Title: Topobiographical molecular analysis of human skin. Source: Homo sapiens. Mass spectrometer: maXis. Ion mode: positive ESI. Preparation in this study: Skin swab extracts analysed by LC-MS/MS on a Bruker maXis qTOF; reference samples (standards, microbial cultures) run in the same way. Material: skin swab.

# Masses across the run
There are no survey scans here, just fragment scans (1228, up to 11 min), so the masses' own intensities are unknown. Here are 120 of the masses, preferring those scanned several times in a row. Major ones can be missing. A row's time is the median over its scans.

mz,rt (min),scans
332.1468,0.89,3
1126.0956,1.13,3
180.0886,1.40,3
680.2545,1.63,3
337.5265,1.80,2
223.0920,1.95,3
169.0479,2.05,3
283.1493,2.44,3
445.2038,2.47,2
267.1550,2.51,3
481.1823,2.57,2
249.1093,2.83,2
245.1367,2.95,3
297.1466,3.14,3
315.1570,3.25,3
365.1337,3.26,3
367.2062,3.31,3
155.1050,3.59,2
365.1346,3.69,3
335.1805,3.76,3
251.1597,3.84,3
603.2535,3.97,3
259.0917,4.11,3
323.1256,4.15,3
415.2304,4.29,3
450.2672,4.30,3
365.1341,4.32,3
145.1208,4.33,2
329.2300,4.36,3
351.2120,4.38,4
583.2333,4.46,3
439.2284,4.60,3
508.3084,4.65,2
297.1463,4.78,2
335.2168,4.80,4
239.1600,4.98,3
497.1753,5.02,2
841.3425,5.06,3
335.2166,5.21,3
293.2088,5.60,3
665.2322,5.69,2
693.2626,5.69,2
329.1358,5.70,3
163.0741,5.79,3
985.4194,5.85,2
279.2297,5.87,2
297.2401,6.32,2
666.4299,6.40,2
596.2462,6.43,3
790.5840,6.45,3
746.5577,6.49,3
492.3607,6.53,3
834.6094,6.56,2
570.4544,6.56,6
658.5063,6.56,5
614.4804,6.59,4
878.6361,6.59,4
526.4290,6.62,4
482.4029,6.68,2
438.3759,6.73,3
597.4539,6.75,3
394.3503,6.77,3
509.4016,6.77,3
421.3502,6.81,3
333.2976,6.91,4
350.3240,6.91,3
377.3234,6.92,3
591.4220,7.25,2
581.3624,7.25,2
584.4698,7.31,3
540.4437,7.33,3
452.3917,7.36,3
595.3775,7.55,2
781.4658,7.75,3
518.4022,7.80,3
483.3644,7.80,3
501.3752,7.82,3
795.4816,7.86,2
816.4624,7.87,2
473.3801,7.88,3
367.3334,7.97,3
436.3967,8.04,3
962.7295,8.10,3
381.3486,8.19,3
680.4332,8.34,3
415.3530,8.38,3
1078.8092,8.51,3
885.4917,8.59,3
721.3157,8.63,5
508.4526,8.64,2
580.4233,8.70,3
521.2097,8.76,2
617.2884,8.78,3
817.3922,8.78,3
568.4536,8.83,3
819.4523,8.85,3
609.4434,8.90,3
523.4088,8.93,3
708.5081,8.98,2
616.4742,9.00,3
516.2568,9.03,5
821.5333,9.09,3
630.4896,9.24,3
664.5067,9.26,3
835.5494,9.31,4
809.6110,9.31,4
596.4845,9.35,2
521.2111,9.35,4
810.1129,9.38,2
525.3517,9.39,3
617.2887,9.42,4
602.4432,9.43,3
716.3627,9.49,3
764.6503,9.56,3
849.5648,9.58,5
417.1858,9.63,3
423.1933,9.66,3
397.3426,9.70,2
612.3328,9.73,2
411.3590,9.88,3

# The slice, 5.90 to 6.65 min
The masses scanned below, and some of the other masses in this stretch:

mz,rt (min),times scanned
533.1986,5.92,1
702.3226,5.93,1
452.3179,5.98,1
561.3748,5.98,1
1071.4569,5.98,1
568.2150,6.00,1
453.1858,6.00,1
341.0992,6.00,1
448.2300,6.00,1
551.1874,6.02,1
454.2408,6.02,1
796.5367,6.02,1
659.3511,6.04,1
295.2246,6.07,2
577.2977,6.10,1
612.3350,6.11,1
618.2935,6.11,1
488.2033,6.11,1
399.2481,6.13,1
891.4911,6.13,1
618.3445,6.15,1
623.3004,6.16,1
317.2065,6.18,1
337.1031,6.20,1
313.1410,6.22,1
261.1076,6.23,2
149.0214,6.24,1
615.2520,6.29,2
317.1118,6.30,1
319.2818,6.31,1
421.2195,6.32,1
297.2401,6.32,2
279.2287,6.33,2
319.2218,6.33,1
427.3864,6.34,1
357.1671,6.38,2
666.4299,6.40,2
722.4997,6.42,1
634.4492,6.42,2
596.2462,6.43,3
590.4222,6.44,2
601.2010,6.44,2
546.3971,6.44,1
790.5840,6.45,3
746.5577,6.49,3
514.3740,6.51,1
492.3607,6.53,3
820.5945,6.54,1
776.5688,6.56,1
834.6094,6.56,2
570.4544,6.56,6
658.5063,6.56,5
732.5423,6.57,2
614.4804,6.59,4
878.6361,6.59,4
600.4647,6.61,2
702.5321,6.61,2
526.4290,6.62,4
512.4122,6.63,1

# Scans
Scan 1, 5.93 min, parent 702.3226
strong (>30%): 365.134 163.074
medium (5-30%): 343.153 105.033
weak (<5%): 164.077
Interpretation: Tentative composition C40H48NO10+. Another ion of the same compound would help confirm this.
Peak formulas, by exact mass: m/z 343.153 C20H23O5+ | m/z 163.074 C10H11O2+ | m/z 105.033 C7H5O+

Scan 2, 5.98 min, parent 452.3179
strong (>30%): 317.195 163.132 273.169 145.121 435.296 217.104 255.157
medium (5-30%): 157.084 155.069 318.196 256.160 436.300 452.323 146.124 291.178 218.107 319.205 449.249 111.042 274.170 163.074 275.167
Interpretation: Composition C22H46NO8+; not identified further.

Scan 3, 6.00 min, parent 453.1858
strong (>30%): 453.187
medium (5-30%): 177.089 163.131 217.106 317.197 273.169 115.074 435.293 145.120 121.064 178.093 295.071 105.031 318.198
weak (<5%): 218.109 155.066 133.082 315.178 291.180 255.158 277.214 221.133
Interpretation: Tentative composition C24H30NaO7+. Another ion of the same compound would help confirm this.
Peak formulas, by exact mass: m/z 453.187 C24H30NaO7+ precursor | m/z 273.169 C14H25O5+ | m/z 221.133 C17H17+ | m/z 217.106 C10H17O5+ | m/z 163.131 C8H19O3+ | m/z 155.066 C6H12NaO3+ | m/z 145.120 C8H17O2+ | m/z 121.064 C8H9O+ | m/z 115.074 C6H11O2+

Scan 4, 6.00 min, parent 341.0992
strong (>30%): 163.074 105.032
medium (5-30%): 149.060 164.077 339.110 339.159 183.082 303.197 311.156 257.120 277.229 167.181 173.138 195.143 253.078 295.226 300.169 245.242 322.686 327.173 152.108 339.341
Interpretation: Tentative composition C19H17O6+. This scan alone may not settle the call.
Peak formulas, by exact mass: m/z 163.074 C10H11O2+ | m/z 149.060 C9H9O2+ | m/z 105.032 C7H5O+

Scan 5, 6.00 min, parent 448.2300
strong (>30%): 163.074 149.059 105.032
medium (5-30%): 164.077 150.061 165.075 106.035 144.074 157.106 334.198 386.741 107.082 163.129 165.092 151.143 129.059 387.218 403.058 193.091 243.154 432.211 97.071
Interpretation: Likely formula C24H30O7 ([M+NH4]+, ion C24H34NO7+). This scan alone may not settle the call.
Peak formulas, by exact mass: m/z 387.218 C23H31O5+ loss of CH3NO2 | m/z 334.198 C19H28NO4+ | m/z 165.075 C6H13O5+ | m/z 163.074 C10H11O2+ | m/z 149.059 C9H9O2+ | m/z 105.032 C7H5O+

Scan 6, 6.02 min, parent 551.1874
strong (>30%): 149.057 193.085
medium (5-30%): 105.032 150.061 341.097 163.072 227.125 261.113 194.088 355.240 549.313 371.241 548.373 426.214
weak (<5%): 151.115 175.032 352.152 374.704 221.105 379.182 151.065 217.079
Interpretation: Likely formula C30H30O10 ([M+H]+, ion C30H31O10+). This scan alone may not settle the call.
Ranked candidates for C30H30O10 [M+H]+: O=C(OCCOCCOC(=O)c1ccccc1C(=O)OCCOCCOC(=O)c1ccccc1)c1ccccc1 (in silico) (18%) | none of these (82%)
Peak formulas, by exact mass: m/z 341.097 C19H17O6+ | m/z 261.113 C15H17O4+ | m/z 227.125 C12H19O4+ | m/z 193.085 C11H13O3+ | m/z 149.057 C9H9O2+ | m/z 105.032 C7H5O+

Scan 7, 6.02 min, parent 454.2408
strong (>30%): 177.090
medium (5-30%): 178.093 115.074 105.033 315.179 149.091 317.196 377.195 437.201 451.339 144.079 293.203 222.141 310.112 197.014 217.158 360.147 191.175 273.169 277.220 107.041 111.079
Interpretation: Likely formula C23H32O8 ([M+NH4]+, ion C23H36NO8+). This scan alone may not settle the call.
Peak formulas, by exact mass: m/z 377.195 C21H29O6+ loss of C2H7NO2 | m/z 317.196 C16H29O6+ | m/z 315.179 C16H27O6+ | m/z 273.169 C14H25O5+ | m/z 217.158 C15H21O+ | m/z 177.090 C11H13O2+ | m/z 115.074 C6H11O2+ | m/z 111.079 C7H11O+ | m/z 105.033 C7H5O+

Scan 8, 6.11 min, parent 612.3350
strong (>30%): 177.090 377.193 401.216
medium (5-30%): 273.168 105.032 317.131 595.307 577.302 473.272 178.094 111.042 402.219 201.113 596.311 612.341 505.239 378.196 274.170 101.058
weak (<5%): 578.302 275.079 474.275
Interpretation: Likely formula C31H46O11 ([M+NH4]+, ion C31H50NO11+).
Peak formulas, by exact mass: m/z 612.341 C31H50NO11+ precursor | m/z 595.307 C31H47O11+ loss of NH3 | m/z 577.302 C31H45O10+ loss of H2O + NH3 | m/z 473.272 C24H41O9+ | m/z 401.216 C20H33O8+ | m/z 377.193 C21H29O6+ | m/z 317.131 C25H17+ | m/z 273.168 C14H25O5+ | m/z 177.090 C11H13O2+ | m/z 111.042 C6H7O2+ | m/z 105.032 C7H5O+ | m/z 101.058 C5H9O2+

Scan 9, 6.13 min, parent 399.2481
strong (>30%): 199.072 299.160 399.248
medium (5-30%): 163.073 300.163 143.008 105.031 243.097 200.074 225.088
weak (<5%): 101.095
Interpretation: Likely Tri(butoxyethyl)phosphate, CCCCOCCOP(=O)(OCCOCCCC)OCCOCCCC (C18H39O7P, [M+H]+).
Ranked candidates for C18H39O7P [M+H]+: Tri(butoxyethyl)phosphate, CCCCOCCOP(=O)(OCCOCCCC)OCCOCCCC (88%) | none of these (12%)
Peak formulas, by exact mass: m/z 399.248 C18H40O7P+ precursor | m/z 299.160 C12H28O6P+ (*OP(=O)(OCCOCCCC)OCCOCCCC) | m/z 243.097 C8H20O6P+ | m/z 225.088 C8H18O5P+ | m/z 199.072 C6H16O5P+ | m/z 163.073 C10H11O2+ | m/z 143.008 C2H8O5P+ | m/z 101.095 C6H13O+ (*CCOCCCC)

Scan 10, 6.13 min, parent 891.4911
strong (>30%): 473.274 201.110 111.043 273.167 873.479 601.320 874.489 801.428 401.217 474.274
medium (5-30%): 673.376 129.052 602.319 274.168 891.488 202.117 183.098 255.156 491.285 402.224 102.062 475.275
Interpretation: Tentative composition C44H75O18+.
Peak formulas, by exact mass: m/z 891.488 C44H75O18+ precursor | m/z 873.479 C44H73O17+ loss of H2O | m/z 673.376 C34H57O13+ | m/z 601.320 C30H49O12+ | m/z 491.285 C24H43O10+ | m/z 473.274 C24H41O9+ | m/z 401.217 C20H33O8+ | m/z 273.167 C14H25O5+ | m/z 255.156 C14H23O4+ | m/z 201.110 C10H17O4+ | m/z 183.098 C10H15O3+ | m/z 111.043 C6H7O2+

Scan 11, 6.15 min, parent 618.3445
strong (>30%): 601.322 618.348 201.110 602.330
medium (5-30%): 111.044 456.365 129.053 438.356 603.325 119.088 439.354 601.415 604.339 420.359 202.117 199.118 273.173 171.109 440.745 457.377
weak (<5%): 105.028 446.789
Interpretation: [M+NH4]+ of C30H48O12; best candidate, uncertain: (AA-BD)3 cyclic, O=C1CCCCC(=O)OCCCCOC(=O)CCCCC(=O)OCCCCOC(=O)CCCCC(=O)OCCCCO1. This scan alone may not settle the call.
Ranked candidates for C30H48O12 [M+NH4]+: (AA-BD)3 cyclic, O=C1CCCCC(=O)OCCCCOC(=O)CCCCC(=O)OCCCCOC(=O)CCCCC(=O)OCCCCO1 (54%) | CCC1CC(=O)OC(CC)CC(=O)OC(CC)CC(=O)OC(CC)CC(=O)OC(CC)CC(=O)OC(CC)CC(=O)O1 (3%) | none of these (43%)
Peak formulas, by exact mass: m/z 618.348 C30H52NO12+ precursor | m/z 601.322 C30H49O12+ loss of NH3 | m/z 456.365 C26H50NO5+ | m/z 438.356 C26H48NO4+ | m/z 201.110 C10H17O4+ | m/z 129.053 C6H9O3+ | m/z 111.044 C6H7O2+

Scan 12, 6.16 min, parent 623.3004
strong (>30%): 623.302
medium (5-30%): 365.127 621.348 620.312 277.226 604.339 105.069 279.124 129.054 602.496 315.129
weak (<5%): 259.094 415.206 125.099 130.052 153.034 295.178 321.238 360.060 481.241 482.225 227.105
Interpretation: Elutes with scan 11, and the two masses fit one molecule, C30H48O12, as [M+NH4]+ there and [M+Na]+ here. So this ion is probably C30H48NaO12+.
Peak formulas, by exact mass: m/z 623.302 C30H48NaO12+ precursor | m/z 415.206 C22H32NaO6+ | m/z 315.129 C11H23O10+ | m/z 279.124 C15H19O5+ | m/z 129.054 C6H9O3+ | m/z 105.069 C8H9+

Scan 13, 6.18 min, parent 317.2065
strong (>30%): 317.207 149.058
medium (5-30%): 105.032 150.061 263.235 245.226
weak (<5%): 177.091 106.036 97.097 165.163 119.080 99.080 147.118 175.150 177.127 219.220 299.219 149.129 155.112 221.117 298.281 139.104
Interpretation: Tentative composition C18H30NaO3+. Another ion of the same compound would help confirm this.
Peak formulas, by exact mass: m/z 317.207 C18H30NaO3+ precursor | m/z 177.127 C12H17O+ | m/z 177.091 C11H13O2+ | m/z 165.163 C12H21+ | m/z 99.080 C6H11O+

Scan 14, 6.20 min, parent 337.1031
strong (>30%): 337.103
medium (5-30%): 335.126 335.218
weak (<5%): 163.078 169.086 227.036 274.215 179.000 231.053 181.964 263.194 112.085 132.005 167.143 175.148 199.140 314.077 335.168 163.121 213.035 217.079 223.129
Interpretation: Composition C18H18NaO5+; not identified further. Another ion of the same compound would help confirm this.

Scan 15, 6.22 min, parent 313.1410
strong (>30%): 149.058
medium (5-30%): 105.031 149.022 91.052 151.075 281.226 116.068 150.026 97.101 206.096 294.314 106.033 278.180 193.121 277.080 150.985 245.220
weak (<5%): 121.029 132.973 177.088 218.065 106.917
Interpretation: Likely formula C19H20O4 ([M+H]+, ion C19H21O4+). This scan alone may not settle the call.
Peak formulas, by exact mass: m/z 193.121 C12H17O2+ | m/z 177.088 C11H13O2+ | m/z 151.075 C9H11O2+ | m/z 149.058 C9H9O2+ | m/z 149.022 C8H5O3+ | m/z 121.029 C7H5O2+ | m/z 105.031 C7H5O+ | m/z 97.101 C7H13+ | m/z 91.052 C7H7+

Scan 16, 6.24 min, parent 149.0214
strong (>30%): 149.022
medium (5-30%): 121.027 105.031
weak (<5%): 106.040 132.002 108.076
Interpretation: Tentative composition C6H6NaO3+.
Ranked candidates for C6H6O3 [M+Na]+: Methyl 2-furoate, COC(=O)c1ccco1 (35%) | none of these (65%)
Peak formulas, by exact mass: m/z 149.022 C6H6NaO3+ precursor | m/z 121.027 C5H6NaO2+ loss of CO | m/z 105.031 C5H6NaO+ loss of CO2

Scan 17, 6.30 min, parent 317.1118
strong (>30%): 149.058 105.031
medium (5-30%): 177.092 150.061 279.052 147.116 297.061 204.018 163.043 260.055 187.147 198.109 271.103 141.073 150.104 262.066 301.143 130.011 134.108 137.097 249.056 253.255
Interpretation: Tentative composition C15H22ClO5+. This scan alone may not settle the call.
Ranked candidates for C15H21ClO5 [M+H]+: 2-[2-[2-(2-chloroethoxy)ethoxy]ethoxy]ethyl benzoate, O=C(OCCOCCOCCOCCCl)c1ccccc1 (in silico) (11%) | none of these (89%)
Peak formulas, by exact mass: m/z 187.147 C14H19+ | m/z 177.092 C11H13O2+ | m/z 149.058 C9H9O2+ | m/z 147.116 C11H15+ | m/z 137.097 C9H13O+ | m/z 105.031 C7H5O+

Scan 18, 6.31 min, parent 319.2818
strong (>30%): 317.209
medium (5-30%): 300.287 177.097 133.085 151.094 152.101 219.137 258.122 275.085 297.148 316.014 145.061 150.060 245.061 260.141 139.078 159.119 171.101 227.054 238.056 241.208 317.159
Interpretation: Tentative composition C18H39O4+. This scan alone may not settle the call. Much of the strong signal is not assigned to this ion.

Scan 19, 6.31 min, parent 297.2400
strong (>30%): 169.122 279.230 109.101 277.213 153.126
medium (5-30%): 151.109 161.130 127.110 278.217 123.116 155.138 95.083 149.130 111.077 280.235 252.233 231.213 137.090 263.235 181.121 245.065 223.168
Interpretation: Tentative composition C18H33O3+.
Peak formulas, by exact mass: m/z 279.230 C18H31O2+ loss of H2O | m/z 223.168 C14H23O2+ loss of C4H10O | m/z 181.121 C11H17O2+ | m/z 169.122 C10H17O2+ | m/z 161.130 C12H17+ | m/z 153.126 C10H17O+ | m/z 149.130 C11H17+ | m/z 127.110 C8H15O+ | m/z 123.116 C9H15+ | m/z 109.101 C8H13+ | m/z 95.083 C7H11+

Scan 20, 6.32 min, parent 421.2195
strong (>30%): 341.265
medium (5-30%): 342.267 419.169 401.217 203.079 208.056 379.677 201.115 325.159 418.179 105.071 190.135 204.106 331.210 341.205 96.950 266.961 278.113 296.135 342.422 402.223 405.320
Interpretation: Likely formula C18H38O7S ([M+Na]+, ion C18H38NaO7S+). This scan alone may not settle the call.
Ranked candidates for C18H38O7S [M+Na]+: 2-[2-(2-dodecoxyethoxy)ethoxy]ethyl hydrogen sulfate, CCCCCCCCCCCCOCCOCCOCCOS(=O)(=O)O (37%) | none of these (63%)
Peak formulas, by exact mass: m/z 341.265 C18H38NaO4+ loss of SO3 | m/z 105.071 C5H13S+

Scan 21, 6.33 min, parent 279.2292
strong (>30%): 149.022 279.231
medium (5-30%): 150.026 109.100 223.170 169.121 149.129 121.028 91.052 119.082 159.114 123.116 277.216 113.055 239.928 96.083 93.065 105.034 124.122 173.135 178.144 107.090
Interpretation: Tentative composition C18H31O2+. This scan alone may not settle the call. Much of the strong signal is not assigned to this ion.

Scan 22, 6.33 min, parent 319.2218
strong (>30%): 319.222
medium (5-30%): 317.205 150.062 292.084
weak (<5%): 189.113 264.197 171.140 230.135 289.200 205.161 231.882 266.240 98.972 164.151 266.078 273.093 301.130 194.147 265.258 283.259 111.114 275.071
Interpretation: Tentative composition C18H32NaO3+. Another ion of the same compound would help confirm this.

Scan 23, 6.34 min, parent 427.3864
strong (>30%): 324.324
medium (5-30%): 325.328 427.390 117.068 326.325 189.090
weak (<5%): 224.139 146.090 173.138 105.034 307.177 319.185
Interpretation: [M+H]+ of C25H50N2O3; a weak lead is carboxymethyl-dimethyl-[3-(octadecanoylamino)propyl]azanium, CCCCCCCCCCCCCCCCCC(=O)NCCC[N+](C)(C)CC(=O)[O-] or something close to it. This scan alone may not settle the call.
Peak formulas, by exact mass: m/z 427.390 C25H51N2O3+ precursor | m/z 324.324 C21H42NO+ | m/z 117.068 C9H9+

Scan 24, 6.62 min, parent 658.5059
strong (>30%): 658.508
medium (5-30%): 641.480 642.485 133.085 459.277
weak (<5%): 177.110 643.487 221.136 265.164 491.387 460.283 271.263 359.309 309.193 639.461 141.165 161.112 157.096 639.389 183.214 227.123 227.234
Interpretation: Likely formula C33H68O11 ([M+NH4]+, ion C33H72NO11+).
Ranked candidates for C33H68O11 [M+NH4]+: C13-Alcohol-10-ethoxylate, CCCCCCCCCCCCCOCCOCCOCCOCCOCCOCCOCCOCCOCCOCCO (41%) | CC(C)CCCCCCCCCCOCCOCCOCCOCCOCCOCCOCCOCCOCCOCCO (11%) | none of these (48%)
Peak formulas, by exact mass: m/z 641.480 C33H69O11+ loss of NH3 | m/z 459.277 C20H43O11+ | m/z 271.263 C17H35O2+ | m/z 265.164 C12H25O6+ | m/z 227.234 C15H31O+ | m/z 221.136 C10H21O5+ | m/z 177.110 C8H17O4+ | m/z 133.085 C6H13O3+

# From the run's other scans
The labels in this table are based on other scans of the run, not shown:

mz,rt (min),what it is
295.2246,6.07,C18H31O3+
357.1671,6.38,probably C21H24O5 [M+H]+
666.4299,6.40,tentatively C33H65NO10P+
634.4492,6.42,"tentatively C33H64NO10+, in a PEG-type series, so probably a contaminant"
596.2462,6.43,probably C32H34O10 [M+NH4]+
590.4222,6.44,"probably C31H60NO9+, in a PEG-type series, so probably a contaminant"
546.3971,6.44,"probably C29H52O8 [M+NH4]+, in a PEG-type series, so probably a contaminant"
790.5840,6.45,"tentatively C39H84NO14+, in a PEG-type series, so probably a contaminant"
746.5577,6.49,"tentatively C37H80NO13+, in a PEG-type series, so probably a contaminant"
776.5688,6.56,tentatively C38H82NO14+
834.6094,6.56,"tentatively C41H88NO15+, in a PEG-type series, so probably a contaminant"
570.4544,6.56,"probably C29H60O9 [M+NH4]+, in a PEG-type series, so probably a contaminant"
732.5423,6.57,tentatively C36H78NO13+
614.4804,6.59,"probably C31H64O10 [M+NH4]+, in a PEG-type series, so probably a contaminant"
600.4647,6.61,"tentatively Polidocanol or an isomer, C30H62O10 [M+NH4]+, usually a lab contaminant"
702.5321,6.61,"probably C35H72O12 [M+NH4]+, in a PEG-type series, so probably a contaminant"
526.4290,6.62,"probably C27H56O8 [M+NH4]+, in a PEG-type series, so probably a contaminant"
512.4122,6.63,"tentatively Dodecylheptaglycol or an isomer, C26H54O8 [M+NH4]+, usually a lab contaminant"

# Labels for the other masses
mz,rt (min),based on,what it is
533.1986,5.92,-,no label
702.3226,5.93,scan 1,tentatively C40H48NO10+
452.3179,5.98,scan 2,probably C22H46NO8+
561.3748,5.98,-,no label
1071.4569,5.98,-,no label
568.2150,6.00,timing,probably [M+NH4]+ of the molecule that gives 551.1874 (C30H30O10)
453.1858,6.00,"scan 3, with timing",probably [M+Na]+ of the molecule that gives 448.2300 (C24H30O7)
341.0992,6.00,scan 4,tentatively C19H17O6+
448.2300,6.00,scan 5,probably C24H30O7 [M+NH4]+
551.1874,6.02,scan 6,probably C30H30O10 [M+H]+
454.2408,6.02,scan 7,probably C23H32O8 [M+NH4]+
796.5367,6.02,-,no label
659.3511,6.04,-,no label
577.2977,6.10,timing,probably [M+H-H2O]+ of the molecule that gives 612.3350 (C31H46O11)
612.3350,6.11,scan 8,probably C31H46O11 [M+NH4]+
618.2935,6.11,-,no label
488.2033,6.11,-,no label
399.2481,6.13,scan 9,"likely Tri(butoxyethyl)phosphate, C18H39O7P [M+H]+, usually a lab contaminant"
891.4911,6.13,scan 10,tentatively C44H75O18+
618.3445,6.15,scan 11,"tentatively (AA-BD)3 cyclic, C30H48O12 [M+NH4]+, usually a lab contaminant"
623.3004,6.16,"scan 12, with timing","probably [M+Na]+ of the molecule that gives 618.3445 (tentatively (AA-BD)3 cyclic), usually a lab contaminant"
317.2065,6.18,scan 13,tentatively C18H30NaO3+
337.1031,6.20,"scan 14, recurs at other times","probably C18H18NaO5+ (perhaps background, or a peak's tail)"
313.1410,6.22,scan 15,probably C19H20O4 [M+H]+
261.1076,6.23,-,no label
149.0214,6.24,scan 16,tentatively C6H6NaO3+
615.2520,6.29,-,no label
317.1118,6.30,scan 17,tentatively C15H22ClO5+
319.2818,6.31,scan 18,tentatively C18H39O4+ (the spectrum may be mixed)
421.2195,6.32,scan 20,probably C18H38O7S [M+Na]+
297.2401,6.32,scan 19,tentatively C18H33O3+
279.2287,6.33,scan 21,tentatively C18H31O2+ (the spectrum may be mixed)
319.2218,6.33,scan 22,tentatively C18H32NaO3+
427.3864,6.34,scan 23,"tentatively carboxymethyl-dimethyl-[3-(octadecanoylamino)propyl]azanium or an isomer, C25H50N2O3 [M+H]+, usually a lab contaminant"
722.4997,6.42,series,"likely a PEG-type polymer or detergent, one of a series 44.026 Da apart in neutral mass"
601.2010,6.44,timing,probably [M+Na]+ of the molecule that gives 596.2462 (C32H34O10)
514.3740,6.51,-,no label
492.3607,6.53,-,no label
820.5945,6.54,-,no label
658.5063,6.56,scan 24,"probably C33H68O11 [M+NH4]+, in a PEG-type series, so probably a contaminant"
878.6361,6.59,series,"likely a PEG-type polymer or detergent, one of a series 44.026 Da apart in neutral mass"

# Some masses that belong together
- At 6.00 min, 2 masses probably come from one molecule, C24H30O7: 448.2300 [M+NH4]+ and 453.1858 [M+Na]+.
- At 6.02 min, 2 masses probably come from one molecule, C30H30O10: 551.1874 [M+H]+ and 568.2150 [M+NH4]+.
- At 6.11 min, 2 masses probably come from one molecule, C31H46O11: 612.3350 [M+NH4]+ and 577.2977 [M+H-H2O]+.
- At 6.15 min, 2 masses probably come from one molecule, tentatively (AA-BD)3 cyclic (C30H48O12), usually a lab contaminant: 618.3445 [M+NH4]+ and 623.3004 [M+Na]+.
- At 6.43 min, 2 masses probably come from one molecule, C32H34O10: 596.2462 [M+NH4]+ and 601.2010 [M+Na]+.